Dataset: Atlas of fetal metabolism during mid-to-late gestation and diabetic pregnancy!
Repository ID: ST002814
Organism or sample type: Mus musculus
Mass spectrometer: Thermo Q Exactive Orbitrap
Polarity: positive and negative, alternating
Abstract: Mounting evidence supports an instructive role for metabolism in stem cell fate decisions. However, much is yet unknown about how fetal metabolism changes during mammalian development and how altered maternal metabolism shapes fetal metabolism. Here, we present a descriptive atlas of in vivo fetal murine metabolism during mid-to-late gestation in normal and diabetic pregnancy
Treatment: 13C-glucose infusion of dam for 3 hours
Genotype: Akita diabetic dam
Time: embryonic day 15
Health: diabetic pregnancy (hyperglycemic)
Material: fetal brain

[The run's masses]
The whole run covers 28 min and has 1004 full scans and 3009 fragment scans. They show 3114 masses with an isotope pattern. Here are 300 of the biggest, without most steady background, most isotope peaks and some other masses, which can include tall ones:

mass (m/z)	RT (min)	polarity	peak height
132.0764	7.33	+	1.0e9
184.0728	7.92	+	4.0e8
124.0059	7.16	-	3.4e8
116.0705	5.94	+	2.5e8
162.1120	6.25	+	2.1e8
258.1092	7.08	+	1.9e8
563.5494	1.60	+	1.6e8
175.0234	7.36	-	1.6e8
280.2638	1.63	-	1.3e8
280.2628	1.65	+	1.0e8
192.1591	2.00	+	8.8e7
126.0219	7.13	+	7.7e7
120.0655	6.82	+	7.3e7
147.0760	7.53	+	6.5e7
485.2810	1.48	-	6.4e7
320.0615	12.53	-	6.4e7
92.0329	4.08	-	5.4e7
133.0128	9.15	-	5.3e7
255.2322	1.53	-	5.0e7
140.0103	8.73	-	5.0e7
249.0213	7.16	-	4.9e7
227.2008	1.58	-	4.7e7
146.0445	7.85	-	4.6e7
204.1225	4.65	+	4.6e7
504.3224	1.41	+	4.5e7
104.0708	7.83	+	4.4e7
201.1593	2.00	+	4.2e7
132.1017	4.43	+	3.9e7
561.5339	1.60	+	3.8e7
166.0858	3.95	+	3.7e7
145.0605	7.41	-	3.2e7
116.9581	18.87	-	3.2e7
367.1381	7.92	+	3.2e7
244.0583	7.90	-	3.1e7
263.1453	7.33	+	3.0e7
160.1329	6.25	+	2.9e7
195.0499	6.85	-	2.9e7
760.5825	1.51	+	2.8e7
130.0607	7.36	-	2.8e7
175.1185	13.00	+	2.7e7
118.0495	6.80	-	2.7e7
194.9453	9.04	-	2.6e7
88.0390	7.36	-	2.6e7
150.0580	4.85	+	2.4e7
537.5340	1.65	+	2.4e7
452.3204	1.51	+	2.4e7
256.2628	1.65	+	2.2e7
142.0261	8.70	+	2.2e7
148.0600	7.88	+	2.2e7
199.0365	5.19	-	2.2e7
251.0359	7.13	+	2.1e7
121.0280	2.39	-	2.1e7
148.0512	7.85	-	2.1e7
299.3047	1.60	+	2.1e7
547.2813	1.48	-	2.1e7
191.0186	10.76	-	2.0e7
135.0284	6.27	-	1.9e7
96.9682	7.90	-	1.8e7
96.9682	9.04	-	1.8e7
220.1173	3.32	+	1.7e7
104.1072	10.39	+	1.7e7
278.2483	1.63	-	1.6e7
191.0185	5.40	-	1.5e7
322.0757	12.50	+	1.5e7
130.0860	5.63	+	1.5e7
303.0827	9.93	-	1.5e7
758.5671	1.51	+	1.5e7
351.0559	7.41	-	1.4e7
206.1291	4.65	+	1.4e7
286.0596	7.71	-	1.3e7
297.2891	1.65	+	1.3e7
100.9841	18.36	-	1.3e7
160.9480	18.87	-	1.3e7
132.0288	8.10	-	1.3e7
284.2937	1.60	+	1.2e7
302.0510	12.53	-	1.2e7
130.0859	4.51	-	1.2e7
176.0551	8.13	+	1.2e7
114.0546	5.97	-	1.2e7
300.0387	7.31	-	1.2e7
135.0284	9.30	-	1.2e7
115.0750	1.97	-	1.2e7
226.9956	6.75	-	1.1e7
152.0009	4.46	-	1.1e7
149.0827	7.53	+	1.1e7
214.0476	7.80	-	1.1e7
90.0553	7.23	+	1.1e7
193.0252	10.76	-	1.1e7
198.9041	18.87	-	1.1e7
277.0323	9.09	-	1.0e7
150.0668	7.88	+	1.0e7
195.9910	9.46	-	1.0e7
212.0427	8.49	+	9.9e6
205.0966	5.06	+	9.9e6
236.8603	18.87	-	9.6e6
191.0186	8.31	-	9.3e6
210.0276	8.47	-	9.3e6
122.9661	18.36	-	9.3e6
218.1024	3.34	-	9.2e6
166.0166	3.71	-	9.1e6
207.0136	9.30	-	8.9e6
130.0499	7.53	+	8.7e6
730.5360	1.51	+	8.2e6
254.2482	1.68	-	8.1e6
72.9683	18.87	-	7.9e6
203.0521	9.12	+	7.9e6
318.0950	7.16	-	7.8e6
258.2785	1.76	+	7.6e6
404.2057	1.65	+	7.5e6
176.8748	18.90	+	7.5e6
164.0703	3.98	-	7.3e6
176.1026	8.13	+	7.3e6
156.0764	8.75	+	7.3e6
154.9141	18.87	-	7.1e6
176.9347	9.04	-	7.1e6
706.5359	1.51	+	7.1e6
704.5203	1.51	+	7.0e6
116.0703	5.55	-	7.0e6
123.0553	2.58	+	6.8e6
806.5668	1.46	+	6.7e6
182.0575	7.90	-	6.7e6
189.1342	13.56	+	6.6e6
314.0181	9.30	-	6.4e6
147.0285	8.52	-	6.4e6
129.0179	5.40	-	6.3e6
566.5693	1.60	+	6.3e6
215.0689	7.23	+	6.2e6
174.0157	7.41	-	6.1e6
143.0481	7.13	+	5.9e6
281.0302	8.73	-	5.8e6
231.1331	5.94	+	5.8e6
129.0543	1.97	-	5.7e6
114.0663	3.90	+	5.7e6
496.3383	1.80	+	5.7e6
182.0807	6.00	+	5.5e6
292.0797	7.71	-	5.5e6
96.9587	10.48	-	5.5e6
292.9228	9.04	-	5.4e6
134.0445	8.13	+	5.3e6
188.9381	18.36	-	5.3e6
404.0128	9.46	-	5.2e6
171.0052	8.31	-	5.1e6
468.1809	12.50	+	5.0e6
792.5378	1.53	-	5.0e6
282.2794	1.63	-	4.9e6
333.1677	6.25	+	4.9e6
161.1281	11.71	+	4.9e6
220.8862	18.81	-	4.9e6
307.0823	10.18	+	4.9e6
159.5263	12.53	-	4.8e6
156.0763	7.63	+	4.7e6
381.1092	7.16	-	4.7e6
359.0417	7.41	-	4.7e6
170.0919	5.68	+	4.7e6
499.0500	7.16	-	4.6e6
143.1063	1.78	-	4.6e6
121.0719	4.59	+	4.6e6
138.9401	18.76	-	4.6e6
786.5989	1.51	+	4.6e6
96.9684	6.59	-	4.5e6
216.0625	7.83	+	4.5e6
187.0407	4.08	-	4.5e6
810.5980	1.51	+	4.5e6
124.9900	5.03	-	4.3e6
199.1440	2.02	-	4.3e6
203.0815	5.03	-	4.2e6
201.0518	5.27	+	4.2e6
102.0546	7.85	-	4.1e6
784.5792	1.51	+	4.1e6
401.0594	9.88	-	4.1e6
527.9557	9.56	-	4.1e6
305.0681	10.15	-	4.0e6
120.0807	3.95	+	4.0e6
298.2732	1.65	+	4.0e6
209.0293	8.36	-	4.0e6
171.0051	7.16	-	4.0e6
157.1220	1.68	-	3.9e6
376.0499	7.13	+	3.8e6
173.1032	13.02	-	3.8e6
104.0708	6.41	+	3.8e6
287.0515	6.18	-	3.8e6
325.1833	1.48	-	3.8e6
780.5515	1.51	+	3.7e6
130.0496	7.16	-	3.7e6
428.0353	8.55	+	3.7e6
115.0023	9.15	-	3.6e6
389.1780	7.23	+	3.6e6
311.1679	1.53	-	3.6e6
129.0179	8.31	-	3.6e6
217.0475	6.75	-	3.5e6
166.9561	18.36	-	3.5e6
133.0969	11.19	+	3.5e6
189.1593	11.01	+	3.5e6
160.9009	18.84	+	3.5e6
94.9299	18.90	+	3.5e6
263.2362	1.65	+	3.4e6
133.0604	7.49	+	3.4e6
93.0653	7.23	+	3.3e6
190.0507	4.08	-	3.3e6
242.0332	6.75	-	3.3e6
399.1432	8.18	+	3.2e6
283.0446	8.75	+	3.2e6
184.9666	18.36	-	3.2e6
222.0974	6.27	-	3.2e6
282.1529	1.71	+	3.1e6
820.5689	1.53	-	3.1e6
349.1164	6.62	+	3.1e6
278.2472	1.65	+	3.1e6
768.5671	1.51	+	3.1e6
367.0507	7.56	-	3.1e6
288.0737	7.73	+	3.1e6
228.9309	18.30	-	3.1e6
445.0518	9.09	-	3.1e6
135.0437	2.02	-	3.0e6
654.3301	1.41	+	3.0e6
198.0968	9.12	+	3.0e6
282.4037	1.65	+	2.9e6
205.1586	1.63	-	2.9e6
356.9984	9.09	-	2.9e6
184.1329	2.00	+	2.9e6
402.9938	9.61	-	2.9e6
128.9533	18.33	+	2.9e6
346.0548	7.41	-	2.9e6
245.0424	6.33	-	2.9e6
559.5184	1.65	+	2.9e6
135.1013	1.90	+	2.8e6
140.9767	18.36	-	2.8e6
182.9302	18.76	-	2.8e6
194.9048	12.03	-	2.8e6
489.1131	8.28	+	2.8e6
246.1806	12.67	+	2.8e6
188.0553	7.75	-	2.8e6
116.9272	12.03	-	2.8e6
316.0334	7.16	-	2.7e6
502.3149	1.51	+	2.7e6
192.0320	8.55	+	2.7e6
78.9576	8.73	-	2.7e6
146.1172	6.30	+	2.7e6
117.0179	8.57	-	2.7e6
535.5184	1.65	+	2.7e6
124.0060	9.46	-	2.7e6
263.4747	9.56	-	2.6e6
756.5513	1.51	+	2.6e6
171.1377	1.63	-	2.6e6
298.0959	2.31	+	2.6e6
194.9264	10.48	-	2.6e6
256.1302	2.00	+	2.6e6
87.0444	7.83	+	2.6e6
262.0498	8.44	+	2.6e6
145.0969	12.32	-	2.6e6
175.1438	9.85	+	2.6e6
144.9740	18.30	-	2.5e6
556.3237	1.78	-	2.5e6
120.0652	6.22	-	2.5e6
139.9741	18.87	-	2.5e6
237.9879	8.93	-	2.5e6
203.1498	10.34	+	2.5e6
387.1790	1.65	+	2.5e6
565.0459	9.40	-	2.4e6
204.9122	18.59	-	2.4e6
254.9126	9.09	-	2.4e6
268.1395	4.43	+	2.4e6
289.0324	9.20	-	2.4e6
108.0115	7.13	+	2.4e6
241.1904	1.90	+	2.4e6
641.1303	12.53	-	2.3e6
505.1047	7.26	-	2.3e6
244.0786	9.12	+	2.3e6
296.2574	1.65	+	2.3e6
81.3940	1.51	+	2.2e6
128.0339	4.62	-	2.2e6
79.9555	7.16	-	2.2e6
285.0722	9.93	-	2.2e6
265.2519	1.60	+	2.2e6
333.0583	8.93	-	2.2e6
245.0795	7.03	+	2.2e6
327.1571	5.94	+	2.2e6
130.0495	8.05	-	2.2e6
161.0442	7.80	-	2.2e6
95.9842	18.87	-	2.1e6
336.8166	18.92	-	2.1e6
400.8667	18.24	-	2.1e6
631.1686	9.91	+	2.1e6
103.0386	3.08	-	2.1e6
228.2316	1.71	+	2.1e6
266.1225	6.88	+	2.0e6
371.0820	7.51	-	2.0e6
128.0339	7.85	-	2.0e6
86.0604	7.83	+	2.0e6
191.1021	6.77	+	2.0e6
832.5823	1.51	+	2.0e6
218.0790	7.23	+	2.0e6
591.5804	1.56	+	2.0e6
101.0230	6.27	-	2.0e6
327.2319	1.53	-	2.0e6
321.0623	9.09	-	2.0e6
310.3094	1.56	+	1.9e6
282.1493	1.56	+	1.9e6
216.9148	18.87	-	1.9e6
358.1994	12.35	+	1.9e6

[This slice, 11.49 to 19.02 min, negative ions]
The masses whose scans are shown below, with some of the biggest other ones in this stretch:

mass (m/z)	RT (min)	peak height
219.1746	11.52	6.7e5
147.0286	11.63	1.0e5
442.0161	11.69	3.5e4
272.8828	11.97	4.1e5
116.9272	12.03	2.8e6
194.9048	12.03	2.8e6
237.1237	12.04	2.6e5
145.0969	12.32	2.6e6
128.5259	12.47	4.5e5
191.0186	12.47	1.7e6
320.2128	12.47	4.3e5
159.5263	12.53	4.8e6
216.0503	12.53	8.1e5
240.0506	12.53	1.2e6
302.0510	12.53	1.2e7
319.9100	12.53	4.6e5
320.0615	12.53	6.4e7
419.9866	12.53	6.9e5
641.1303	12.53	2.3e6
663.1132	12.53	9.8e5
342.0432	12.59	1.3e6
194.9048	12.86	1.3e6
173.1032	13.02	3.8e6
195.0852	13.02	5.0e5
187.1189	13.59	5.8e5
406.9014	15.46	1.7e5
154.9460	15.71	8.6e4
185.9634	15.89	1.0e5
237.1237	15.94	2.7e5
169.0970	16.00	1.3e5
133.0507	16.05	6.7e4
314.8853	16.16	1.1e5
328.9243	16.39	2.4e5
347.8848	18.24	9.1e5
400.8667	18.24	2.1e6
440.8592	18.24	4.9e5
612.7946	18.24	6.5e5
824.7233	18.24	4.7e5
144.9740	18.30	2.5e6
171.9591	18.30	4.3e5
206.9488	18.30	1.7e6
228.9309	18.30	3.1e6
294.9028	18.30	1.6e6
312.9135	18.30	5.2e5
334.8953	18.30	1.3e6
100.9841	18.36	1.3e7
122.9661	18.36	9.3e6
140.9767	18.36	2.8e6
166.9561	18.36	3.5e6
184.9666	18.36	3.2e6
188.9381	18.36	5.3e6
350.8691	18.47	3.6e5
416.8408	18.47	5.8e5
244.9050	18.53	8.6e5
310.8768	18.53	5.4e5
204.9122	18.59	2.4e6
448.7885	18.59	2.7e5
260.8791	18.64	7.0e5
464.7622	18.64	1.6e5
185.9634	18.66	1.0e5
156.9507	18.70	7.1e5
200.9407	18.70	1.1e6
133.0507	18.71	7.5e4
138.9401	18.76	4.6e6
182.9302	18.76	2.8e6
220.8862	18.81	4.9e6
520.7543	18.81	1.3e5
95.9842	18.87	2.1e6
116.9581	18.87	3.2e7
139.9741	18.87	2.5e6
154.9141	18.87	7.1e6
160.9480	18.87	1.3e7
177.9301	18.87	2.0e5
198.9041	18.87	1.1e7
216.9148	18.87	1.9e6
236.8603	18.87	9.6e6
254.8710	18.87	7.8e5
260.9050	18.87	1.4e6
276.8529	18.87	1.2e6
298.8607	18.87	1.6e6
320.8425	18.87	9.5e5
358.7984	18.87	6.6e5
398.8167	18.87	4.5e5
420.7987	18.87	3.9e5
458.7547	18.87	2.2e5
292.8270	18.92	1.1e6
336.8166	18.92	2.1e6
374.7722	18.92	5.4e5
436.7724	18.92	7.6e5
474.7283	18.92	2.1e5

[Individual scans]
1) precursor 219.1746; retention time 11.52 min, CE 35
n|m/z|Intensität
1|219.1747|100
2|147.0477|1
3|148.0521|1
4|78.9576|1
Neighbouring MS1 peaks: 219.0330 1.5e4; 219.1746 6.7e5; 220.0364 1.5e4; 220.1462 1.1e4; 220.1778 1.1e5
Ion formula probably C15H23O-. A better scan would help confirm this.

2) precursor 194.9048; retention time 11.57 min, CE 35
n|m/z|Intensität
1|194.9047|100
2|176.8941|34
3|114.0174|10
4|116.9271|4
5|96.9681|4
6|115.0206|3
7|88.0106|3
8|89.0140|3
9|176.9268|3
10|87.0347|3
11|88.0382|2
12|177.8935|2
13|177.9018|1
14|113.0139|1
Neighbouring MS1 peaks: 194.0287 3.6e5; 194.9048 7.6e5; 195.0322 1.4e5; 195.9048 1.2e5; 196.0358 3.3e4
Likely inorganic or metal-containing ion. Estimated probability 0.80.

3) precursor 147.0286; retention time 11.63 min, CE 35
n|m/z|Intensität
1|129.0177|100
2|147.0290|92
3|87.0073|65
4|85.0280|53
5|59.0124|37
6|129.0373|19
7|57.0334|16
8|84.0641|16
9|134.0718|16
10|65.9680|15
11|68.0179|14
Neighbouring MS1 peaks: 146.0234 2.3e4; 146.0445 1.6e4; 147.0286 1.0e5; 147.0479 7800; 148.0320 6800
Ion formula C5H7O5-; adduct and structure open.

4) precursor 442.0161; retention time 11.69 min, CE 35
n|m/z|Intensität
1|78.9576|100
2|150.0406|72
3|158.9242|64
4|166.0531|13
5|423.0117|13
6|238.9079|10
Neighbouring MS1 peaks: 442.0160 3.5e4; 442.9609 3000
[M-H]- of C10H15N5O11P2, probably Guanosine diphosphate, Nc1nc(=O)c2ncn(C3OC(COP(=O)(O)OP(=O)(O)O)C(O)C3O)c2[nH]1.

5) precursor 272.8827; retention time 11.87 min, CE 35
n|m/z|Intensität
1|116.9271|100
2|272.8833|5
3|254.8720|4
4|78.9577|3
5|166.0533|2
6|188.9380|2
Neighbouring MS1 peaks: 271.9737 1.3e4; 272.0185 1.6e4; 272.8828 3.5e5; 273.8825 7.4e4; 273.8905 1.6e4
Likely inorganic or metal-containing ion. Estimated probability 0.80.

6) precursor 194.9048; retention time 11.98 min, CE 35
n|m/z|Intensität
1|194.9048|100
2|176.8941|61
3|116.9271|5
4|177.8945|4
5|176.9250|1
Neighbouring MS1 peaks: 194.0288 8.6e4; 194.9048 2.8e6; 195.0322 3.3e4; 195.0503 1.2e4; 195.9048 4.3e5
Likely inorganic or metal-containing ion. Estimated probability 0.80.

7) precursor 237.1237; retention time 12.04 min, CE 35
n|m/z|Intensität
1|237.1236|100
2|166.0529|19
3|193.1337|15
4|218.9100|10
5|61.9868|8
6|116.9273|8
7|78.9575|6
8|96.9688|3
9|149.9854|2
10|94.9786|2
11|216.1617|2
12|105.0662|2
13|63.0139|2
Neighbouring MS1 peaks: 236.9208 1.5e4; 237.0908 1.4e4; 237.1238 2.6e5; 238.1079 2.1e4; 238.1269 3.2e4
Ion formula probably C12H17N2O3-. A better scan would help confirm this.

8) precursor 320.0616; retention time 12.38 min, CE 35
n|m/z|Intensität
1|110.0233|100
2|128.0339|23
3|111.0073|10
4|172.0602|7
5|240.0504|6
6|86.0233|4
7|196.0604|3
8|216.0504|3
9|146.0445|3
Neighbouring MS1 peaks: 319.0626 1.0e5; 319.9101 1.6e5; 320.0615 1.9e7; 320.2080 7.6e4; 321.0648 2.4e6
Ion formula probably C11H14NO10-. This ion alone may not settle the call.

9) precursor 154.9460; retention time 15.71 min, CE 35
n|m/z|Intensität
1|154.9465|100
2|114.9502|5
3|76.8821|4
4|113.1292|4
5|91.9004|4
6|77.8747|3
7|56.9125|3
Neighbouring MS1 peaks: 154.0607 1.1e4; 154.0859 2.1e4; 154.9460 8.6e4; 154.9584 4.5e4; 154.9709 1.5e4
Likely inorganic or metal-containing ion. Estimated probability 0.65.

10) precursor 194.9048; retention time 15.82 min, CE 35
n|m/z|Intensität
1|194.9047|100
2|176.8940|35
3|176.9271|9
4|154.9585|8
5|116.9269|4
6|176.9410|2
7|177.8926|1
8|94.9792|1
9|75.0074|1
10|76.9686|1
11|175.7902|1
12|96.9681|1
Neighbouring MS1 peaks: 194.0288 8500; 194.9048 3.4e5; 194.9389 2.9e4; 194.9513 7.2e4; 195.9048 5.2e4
Likely inorganic or metal-containing ion. Estimated probability 0.80.

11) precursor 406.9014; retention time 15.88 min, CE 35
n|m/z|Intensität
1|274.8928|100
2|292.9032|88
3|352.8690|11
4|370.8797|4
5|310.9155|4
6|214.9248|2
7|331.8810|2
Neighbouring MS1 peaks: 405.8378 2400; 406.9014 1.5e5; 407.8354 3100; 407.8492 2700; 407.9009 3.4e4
Likely inorganic or metal-containing ion. Estimated probability 0.80.

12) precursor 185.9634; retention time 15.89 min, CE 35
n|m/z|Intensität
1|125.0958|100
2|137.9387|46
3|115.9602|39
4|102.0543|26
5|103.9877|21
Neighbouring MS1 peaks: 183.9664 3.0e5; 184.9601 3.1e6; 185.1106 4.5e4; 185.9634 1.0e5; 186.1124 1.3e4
Likely inorganic or metal-containing ion. A better scan would help confirm this. Estimated probability 0.78.

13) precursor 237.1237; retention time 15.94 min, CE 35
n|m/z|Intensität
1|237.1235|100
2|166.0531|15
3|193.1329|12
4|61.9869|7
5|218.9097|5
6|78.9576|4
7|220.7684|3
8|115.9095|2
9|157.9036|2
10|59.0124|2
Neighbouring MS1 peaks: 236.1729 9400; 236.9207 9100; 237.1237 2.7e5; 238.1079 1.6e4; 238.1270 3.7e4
Ion formula probably C12H17N2O3-. A better scan would help confirm this.

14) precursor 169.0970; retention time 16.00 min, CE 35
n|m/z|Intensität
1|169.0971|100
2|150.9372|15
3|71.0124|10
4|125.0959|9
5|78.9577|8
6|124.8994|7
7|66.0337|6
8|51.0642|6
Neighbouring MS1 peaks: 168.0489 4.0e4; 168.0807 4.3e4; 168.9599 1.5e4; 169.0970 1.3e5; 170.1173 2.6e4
Ion formula probably C8H13N2O2-. This spectrum alone may not be enough to confirm it.

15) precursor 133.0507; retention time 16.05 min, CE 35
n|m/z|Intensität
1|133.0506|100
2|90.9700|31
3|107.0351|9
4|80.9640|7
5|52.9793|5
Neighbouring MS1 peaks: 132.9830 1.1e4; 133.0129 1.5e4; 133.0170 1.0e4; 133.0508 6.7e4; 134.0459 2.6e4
Ion formula probably C5H9O4-. A better scan would help confirm this.

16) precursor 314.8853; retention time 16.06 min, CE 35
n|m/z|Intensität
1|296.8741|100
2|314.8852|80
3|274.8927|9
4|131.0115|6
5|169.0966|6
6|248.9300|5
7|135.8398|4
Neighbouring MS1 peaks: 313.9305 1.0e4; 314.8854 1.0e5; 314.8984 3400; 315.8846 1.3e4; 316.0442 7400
Likely inorganic or metal-containing ion. A better scan would help confirm this. Estimated probability 0.78.

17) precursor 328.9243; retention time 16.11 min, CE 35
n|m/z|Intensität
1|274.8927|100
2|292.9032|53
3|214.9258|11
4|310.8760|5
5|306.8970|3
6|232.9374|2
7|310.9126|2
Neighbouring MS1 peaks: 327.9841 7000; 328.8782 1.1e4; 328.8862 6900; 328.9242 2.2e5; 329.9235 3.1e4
Likely inorganic or metal-containing ion. Estimated probability 0.80.

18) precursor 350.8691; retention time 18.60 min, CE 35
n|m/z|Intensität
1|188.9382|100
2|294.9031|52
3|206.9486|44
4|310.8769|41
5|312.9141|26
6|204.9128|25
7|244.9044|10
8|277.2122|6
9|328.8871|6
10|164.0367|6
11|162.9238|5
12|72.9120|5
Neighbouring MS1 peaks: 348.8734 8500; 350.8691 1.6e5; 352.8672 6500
Likely inorganic or metal-containing ion. Estimated probability 0.80.

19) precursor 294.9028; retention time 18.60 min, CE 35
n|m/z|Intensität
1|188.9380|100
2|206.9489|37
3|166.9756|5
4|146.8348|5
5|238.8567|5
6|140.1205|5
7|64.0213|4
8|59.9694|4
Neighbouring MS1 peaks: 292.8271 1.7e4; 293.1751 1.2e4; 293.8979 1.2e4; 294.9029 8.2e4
Likely inorganic or metal-containing ion. Estimated probability 0.80.

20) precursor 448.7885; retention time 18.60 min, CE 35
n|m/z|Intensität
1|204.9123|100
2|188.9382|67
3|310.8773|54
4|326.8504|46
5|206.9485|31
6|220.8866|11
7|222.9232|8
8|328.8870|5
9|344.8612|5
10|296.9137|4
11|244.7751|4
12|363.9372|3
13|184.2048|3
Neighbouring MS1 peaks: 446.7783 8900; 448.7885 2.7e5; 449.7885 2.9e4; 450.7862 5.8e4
Likely inorganic or metal-containing ion. Estimated probability 0.80.

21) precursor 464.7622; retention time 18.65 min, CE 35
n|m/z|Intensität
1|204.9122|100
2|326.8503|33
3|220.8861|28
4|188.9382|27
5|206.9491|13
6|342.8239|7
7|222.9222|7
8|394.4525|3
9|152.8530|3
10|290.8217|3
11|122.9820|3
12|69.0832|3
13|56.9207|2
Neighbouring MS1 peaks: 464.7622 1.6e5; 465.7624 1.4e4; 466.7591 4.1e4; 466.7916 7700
Likely inorganic or metal-containing ion. Estimated probability 0.80.

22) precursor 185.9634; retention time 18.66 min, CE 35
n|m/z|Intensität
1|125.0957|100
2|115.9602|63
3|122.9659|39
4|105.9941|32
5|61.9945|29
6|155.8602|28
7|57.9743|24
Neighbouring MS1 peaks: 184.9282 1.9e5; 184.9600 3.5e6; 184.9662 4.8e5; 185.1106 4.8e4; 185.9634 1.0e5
Likely inorganic or metal-containing ion. A better scan would help confirm this. Estimated probability 0.78.

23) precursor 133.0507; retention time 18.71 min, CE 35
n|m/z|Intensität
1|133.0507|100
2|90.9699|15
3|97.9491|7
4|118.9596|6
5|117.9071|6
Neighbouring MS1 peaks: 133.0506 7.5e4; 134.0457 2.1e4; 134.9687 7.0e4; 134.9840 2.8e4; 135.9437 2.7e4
Ion formula probably C5H9O4-. A better scan would help confirm this.

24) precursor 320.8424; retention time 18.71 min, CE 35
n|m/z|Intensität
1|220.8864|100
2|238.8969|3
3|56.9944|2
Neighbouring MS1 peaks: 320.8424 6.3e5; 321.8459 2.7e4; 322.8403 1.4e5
Likely inorganic or metal-containing ion. Estimated probability 0.80.

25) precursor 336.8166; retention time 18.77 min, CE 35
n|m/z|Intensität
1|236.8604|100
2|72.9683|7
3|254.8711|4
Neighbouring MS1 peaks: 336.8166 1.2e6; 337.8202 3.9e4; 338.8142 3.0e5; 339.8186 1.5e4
Likely inorganic or metal-containing ion. Estimated probability 0.80.

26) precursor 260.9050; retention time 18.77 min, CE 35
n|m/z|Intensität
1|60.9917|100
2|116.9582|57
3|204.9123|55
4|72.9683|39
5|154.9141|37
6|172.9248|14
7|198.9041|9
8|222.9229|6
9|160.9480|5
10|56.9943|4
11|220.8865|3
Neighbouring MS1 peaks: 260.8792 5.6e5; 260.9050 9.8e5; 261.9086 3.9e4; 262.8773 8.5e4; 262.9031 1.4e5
Likely inorganic or metal-containing ion. Estimated probability 0.80.

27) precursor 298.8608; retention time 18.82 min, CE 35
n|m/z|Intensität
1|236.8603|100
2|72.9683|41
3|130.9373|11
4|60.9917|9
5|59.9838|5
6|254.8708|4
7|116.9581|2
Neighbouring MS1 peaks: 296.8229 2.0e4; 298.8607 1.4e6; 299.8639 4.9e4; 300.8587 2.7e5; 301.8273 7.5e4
Likely inorganic or metal-containing ion. Estimated probability 0.80.

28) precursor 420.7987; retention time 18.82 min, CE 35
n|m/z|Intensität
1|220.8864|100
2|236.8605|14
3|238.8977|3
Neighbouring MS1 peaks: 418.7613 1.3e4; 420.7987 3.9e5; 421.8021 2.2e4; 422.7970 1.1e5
Likely inorganic or metal-containing ion. Estimated probability 0.80.

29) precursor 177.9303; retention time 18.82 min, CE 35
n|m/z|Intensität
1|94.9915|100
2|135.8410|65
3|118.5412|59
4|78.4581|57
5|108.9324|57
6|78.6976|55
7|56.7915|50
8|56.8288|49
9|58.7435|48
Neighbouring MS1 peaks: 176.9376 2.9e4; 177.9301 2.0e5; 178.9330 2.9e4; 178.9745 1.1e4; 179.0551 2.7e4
Likely inorganic or metal-containing ion. A better scan would help confirm this. Estimated probability 0.78.

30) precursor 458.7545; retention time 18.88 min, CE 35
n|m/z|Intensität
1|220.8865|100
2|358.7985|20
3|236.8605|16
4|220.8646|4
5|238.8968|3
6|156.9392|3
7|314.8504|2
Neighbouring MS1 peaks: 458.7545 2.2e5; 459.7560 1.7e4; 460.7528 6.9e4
Likely inorganic or metal-containing ion. Estimated probability 0.80.

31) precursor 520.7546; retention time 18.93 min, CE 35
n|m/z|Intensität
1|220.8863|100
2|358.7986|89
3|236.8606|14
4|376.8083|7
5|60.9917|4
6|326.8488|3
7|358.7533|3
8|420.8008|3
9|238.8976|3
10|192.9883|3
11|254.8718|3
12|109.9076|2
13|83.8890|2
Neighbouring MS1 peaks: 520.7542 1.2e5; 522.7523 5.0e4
Likely inorganic or metal-containing ion. Estimated probability 0.80.

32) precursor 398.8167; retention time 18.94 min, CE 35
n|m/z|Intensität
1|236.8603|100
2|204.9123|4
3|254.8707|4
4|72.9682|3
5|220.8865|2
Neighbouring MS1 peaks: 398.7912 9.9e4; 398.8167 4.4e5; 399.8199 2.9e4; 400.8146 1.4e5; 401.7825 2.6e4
Likely inorganic or metal-containing ion. Estimated probability 0.80.

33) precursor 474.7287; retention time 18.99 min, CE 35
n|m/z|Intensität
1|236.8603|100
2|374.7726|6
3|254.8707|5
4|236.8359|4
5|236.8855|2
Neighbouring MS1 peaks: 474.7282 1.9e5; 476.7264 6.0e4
Likely inorganic or metal-containing ion. A better scan would help confirm this. Estimated probability 0.78.

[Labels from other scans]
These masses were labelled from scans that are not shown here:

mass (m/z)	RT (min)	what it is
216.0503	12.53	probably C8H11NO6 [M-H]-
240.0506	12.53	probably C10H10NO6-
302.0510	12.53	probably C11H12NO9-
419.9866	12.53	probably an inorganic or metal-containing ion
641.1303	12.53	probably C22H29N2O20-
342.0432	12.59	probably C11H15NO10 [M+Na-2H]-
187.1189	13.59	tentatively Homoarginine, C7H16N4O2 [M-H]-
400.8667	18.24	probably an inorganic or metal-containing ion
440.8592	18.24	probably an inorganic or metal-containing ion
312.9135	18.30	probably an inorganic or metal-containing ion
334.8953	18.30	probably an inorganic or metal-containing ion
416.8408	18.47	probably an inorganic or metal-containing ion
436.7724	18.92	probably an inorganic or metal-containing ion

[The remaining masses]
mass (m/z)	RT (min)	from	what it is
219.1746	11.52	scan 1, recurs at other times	tentatively C15H23O- (perhaps background, or a peak's tail)
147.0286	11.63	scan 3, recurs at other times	probably C5H7O5- (perhaps background, or a peak's tail)
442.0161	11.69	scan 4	likely Guanosine diphosphate, C10H15N5O11P2 [M-H]-
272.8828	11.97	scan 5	probably an inorganic or metal-containing ion
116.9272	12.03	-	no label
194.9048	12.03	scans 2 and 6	probably an inorganic or metal-containing ion
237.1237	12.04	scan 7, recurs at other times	tentatively C12H17N2O3- (perhaps background, or a peak's tail)
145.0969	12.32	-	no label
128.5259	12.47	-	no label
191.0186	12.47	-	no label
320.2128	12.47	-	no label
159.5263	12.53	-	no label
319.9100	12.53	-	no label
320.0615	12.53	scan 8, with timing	probably [M-H]- of the molecule that gives 342.0432 (C11H15NO10)
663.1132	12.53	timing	probably [2M+Na-2H]- of the molecule that gives 342.0432 (C11H15NO10)
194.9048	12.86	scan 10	probably an inorganic or metal-containing ion
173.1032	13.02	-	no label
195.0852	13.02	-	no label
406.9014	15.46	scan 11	probably an inorganic or metal-containing ion
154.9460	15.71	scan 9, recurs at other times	probably an inorganic or metal-containing ion (perhaps background, or a peak's tail)
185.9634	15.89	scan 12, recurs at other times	probably an inorganic or metal-containing ion (perhaps background, or a peak's tail)
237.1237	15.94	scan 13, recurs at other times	tentatively C12H17N2O3- (perhaps background, or a peak's tail)
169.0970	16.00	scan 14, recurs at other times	tentatively C8H13N2O2- (perhaps background, or a peak's tail)
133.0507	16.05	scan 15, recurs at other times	tentatively C5H9O4- (perhaps background, or a peak's tail)
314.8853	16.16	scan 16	probably an inorganic or metal-containing ion
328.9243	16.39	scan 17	probably an inorganic or metal-containing ion
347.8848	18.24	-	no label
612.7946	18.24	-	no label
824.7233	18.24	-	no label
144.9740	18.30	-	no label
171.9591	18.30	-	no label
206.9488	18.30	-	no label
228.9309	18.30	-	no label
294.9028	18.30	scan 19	probably an inorganic or metal-containing ion
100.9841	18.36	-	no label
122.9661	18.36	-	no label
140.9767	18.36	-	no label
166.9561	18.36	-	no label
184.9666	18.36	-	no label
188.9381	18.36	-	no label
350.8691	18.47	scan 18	probably an inorganic or metal-containing ion
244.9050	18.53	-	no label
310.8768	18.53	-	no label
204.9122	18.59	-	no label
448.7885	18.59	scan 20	probably an inorganic or metal-containing ion
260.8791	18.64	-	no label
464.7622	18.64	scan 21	probably an inorganic or metal-containing ion
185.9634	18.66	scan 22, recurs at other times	probably an inorganic or metal-containing ion (perhaps background, or a peak's tail)
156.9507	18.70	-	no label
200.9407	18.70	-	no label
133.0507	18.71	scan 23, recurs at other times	tentatively C5H9O4- (perhaps background, or a peak's tail)
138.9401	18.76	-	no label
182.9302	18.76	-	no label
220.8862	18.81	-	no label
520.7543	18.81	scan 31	probably an inorganic or metal-containing ion
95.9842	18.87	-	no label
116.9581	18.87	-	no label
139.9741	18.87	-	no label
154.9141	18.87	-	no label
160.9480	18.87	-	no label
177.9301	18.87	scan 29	probably an inorganic or metal-containing ion
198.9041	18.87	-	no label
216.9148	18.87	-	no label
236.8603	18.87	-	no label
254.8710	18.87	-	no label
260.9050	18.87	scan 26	probably an inorganic or metal-containing ion
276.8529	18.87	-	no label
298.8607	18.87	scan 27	probably an inorganic or metal-containing ion
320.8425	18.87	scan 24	probably an inorganic or metal-containing ion
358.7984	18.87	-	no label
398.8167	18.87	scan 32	probably an inorganic or metal-containing ion
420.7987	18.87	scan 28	probably an inorganic or metal-containing ion
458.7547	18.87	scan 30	probably an inorganic or metal-containing ion
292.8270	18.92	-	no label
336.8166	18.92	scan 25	probably an inorganic or metal-containing ion
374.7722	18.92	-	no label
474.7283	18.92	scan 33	probably an inorganic or metal-containing ion

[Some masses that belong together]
- At 12.59 min, 3 masses probably come from one molecule, C11H15NO10: 342.0432 [M+Na-2H]-, 320.0615 [M-H]- and 663.1132 [2M+Na-2H]-.